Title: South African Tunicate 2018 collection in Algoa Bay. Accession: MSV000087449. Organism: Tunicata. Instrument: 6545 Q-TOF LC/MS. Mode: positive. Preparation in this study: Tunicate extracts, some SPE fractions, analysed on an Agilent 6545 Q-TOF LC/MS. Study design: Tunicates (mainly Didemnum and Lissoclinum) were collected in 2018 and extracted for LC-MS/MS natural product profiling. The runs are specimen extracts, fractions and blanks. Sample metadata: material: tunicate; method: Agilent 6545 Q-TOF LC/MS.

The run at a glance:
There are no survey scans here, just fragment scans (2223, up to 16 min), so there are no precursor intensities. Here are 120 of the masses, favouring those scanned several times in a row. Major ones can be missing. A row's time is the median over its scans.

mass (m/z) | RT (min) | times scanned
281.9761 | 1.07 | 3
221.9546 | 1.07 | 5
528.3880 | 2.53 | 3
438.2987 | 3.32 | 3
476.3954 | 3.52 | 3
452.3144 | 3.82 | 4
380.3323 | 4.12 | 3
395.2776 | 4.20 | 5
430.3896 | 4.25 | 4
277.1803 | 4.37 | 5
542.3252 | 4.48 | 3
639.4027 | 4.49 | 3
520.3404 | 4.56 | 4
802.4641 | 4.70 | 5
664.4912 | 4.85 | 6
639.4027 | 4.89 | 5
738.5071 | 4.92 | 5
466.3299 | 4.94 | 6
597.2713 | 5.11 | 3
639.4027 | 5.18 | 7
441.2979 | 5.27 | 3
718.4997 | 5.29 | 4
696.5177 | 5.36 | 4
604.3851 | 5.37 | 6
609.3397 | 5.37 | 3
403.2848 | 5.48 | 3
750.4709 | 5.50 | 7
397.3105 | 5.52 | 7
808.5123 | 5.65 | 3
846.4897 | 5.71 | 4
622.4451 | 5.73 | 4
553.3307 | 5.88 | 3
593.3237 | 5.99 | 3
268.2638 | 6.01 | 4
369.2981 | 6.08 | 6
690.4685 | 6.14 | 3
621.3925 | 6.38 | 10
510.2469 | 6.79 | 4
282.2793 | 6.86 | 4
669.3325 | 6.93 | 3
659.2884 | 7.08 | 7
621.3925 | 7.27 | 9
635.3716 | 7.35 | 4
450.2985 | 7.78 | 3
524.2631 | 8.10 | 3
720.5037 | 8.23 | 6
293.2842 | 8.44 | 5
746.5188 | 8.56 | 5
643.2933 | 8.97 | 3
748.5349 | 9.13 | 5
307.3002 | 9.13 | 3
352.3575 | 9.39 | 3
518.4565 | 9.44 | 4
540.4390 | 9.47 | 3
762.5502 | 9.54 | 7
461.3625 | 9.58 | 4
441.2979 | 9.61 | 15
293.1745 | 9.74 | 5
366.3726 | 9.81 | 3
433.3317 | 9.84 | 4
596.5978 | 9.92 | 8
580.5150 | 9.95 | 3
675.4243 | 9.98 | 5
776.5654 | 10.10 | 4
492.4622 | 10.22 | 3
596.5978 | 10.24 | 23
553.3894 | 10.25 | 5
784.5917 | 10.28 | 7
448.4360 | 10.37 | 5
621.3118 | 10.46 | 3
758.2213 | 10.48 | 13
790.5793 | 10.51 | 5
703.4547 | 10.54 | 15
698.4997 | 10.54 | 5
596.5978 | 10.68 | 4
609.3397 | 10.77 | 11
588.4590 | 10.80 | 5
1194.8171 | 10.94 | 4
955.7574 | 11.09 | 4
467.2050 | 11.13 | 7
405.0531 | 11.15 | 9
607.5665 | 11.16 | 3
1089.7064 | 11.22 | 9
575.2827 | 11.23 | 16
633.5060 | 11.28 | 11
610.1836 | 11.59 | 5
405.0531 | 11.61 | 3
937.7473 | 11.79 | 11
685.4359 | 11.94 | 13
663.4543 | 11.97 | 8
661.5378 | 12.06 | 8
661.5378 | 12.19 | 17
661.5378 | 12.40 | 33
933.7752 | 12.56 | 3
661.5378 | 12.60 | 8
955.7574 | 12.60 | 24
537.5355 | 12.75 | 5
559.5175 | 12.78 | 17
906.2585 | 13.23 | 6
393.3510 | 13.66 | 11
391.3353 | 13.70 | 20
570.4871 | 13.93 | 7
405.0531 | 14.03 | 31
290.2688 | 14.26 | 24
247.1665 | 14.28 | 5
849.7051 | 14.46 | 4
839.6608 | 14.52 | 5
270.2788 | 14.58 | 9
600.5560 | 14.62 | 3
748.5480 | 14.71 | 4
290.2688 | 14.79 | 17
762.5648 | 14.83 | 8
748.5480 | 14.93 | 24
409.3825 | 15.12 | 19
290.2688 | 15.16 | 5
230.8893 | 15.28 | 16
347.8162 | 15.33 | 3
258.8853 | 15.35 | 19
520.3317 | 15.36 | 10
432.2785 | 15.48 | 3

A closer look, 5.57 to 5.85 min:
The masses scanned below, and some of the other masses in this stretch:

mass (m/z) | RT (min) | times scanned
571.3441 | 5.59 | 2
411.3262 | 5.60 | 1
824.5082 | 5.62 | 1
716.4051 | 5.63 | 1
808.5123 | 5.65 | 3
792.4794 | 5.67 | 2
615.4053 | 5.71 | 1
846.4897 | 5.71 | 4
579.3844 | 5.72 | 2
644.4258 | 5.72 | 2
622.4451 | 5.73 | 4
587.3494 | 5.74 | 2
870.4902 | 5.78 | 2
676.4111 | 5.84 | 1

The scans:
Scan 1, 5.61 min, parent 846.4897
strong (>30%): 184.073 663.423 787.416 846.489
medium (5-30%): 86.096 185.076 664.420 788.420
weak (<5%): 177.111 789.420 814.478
Losses from the precursor: C3H9N to 787.416. By mass alone: 86.096 C5H12N+.

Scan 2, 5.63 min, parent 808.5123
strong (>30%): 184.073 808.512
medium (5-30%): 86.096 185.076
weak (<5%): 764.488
[M+H]+ of PS 38:6, C44H74NO10P.
Assigned peaks:
  86.096 C5H12N+
  808.512 C44H75NO10P+ (precursor)

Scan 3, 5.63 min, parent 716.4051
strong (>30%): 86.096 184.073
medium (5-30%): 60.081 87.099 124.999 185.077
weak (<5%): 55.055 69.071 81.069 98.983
By mass alone: 86.096 C5H12N+, 60.081 C3H10N+.

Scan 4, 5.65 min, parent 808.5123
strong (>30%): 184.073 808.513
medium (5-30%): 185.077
[M+H]+ of PS 38:6, C44H74NO10P.

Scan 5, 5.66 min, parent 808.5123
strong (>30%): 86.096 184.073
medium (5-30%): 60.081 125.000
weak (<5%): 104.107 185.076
Likely the lipid PS 38:6 (C44H74NO10P, [M+H]+).
Assigned peaks:
  60.081 C3H10N+
  86.096 C5H12N+
  125.000 C2H6O4P+

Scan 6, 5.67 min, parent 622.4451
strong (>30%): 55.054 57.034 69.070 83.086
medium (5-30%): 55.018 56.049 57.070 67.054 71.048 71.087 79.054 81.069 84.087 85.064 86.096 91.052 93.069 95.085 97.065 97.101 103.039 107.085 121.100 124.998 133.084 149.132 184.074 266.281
Tentatively the lipid PE O-27:1;O (C32H64NO8P, [M+H]+). This scan alone may not settle the call.
Assigned peaks:
  55.018 C3H3O+
  55.054 C4H7+
  56.049 C3H6N+
  57.034 C3H5O+
  57.070 C4H9+
  67.054 C5H7+
  69.070 C5H9+
  71.048 C4H7O+
  79.054 C6H7+
  81.069 C6H9+
  83.086 C6H11+
  85.064 C5H9O+
  86.096 C5H12N+
  93.069 C7H9+
  95.085 C7H11+
  97.065 C6H9O+
  97.101 C7H13+
  103.039 C4H7O3+
  107.085 C8H11+
  121.100 C9H13+
  149.132 C11H17+

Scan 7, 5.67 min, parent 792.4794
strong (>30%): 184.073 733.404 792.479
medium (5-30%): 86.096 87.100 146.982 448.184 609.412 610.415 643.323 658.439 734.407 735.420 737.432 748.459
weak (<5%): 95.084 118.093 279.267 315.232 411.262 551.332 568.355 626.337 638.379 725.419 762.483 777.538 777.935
Losses from the precursor: C3H9N to 733.404. By mass alone: 86.096 C5H12N+.

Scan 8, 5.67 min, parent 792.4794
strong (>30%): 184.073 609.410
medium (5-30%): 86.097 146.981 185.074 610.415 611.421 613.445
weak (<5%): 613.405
Tentatively the lipid PS 37:7 (C43H70NO10P, [M+H]+).
Assigned peaks:
  86.097 C5H12N+
  609.410 C31H62O9P+

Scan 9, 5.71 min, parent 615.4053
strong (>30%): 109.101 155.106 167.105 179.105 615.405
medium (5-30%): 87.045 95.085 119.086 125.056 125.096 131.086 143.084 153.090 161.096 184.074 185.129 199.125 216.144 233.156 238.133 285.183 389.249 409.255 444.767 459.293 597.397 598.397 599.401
By mass alone: 131.086 C10H11+, 125.096 C8H13O+, 119.086 C9H11+, 109.101 C8H13+, 95.085 C7H11+.

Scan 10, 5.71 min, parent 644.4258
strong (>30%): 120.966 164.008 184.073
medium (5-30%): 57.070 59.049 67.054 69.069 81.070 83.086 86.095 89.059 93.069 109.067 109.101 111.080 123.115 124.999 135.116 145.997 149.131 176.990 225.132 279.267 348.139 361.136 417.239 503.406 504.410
Elutes with scan 6, and together they fit one molecule, C32H64NO8P, as [M+H]+ there and [M+Na]+ here. The ion is then C32H64NNaO8P+.
Assigned peaks:
  57.070 C4H9+
  59.049 C3H7O+
  67.054 C5H7+
  69.069 C5H9+
  81.070 C6H9+
  83.086 C6H11+
  86.095 C5H12N+
  93.069 C7H9+
  109.101 C8H13+
  111.080 C7H11O+
  145.997 C2H6NNaO3P+
  164.008 C2H8NNaO4P+
  279.267 C19H35O+
  503.406 C30H56NaO4+

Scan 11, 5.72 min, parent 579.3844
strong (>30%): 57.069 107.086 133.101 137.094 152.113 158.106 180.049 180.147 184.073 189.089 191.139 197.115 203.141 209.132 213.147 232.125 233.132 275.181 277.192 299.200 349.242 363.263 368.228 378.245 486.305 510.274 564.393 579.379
By mass alone: 133.101 C10H13+, 107.086 C8H11+, 57.069 C4H9+.

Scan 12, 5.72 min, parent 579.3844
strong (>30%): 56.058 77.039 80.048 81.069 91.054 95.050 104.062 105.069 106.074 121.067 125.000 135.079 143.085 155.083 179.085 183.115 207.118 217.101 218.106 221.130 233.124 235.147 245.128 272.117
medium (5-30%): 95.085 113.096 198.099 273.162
By mass alone: 143.085 C11H11+, 95.085 C7H11+, 91.054 C7H7+, 77.039 C6H5+. Possible markers: 91.054 (benzyl or tropylium).

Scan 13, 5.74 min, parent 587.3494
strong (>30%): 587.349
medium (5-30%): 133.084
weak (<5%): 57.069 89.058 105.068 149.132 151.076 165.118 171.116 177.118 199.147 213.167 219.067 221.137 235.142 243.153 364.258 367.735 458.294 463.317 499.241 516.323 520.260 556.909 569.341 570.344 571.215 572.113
Ion formula probably C36H47N2O5+. This scan alone may not settle the call.

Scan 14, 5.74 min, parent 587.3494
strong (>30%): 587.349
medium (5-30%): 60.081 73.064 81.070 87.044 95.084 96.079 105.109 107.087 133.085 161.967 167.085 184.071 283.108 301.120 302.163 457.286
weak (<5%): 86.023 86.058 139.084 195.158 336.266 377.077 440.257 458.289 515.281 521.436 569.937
By mass alone: 87.044 C4H7O2+, 86.023 C3H4NO2+, 81.070 C6H9+, 60.081 C3H10N+.

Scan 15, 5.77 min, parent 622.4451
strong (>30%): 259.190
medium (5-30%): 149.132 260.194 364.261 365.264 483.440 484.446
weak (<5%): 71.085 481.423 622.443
Tentatively the lipid PE O-27:1;O (C32H64NO8P, [M+H]+).
Assigned peaks:
  149.132 C11H17+
  259.190 C14H27O4+
  364.261 C18H39NO4P+
  483.440 C30H59O4+
  622.443 C32H65NO8P+ (precursor)

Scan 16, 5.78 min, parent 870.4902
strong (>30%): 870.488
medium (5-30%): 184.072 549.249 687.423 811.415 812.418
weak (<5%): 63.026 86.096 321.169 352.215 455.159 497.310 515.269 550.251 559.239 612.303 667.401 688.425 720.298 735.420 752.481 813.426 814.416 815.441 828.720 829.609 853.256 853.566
Ion formula probably C46H74NNaO11P+.
Assigned peaks:
  86.096 C5H12N+
  515.269 C31H41NaO3P+
  549.249 C28H40NO8P+•
  811.415 C43H65NaO11P+
  813.426 C43H67NaO11P+
  870.488 C46H74NNaO11P+ (precursor)

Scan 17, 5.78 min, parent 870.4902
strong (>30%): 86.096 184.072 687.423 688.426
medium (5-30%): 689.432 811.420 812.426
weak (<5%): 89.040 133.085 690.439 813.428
Tentatively the lipid PC 38:9;O3 (C46H74NO11P, [M+Na]+).
Assigned peaks:
  86.096 C5H12N+
  813.428 C43H67NaO11P+

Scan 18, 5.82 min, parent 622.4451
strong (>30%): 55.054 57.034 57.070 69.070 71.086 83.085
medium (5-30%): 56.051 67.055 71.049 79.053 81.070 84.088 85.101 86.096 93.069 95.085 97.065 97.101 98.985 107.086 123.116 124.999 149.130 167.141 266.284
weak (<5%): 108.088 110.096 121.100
Composition C32H65NO8P+; not identified further. This scan alone may not settle the call.
Assigned peaks:
  55.054 C4H7+
  57.034 C3H5O+
  57.070 C4H9+
  67.055 C5H7+
  69.070 C5H9+
  71.049 C4H7O+
  71.086 C5H11+
  79.053 C6H7+
  81.070 C6H9+
  83.085 C6H11+
  85.101 C6H13+
  86.096 C5H12N+
  93.069 C7H9+
  95.085 C7H11+
  97.065 C6H9O+
  97.101 C7H13+
  107.086 C8H11+
  110.096 C7H12N+
  124.999 C2H6O4P+
  266.284 C18H36N+

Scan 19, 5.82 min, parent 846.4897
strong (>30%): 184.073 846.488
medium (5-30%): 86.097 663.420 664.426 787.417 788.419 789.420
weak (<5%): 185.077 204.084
Losses from the precursor: C3H9N to 787.417. By mass alone: 86.097 C5H12N+.

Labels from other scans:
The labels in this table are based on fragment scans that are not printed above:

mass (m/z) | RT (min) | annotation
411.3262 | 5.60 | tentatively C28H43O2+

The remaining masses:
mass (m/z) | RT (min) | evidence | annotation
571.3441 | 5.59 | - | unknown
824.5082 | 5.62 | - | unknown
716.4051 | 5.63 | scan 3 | unknown
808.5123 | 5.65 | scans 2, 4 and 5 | PS 38:6, C44H74NO10P [M+H]+
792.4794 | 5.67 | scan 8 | tentatively PS 37:7, C43H70NO10P [M+H]+
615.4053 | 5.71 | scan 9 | unknown
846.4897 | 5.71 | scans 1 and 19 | unknown
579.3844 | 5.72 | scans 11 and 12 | unknown
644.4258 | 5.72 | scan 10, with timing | probably [M+Na]+ of the molecule that gives 622.4451 (tentatively PE O-27:1;O)
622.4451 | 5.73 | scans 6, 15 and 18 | tentatively PE O-27:1;O, C32H64NO8P [M+H]+
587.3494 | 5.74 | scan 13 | tentatively C36H47N2O5+
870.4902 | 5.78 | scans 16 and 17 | tentatively PC 38:9;O3, C46H74NO11P [M+Na]+
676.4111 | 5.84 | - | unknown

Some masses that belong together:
- At 5.73 min, 2 masses probably come from one molecule, tentatively PE O-27:1;O (C32H64NO8P): 622.4451 [M+H]+ and 644.4258 [M+Na]+.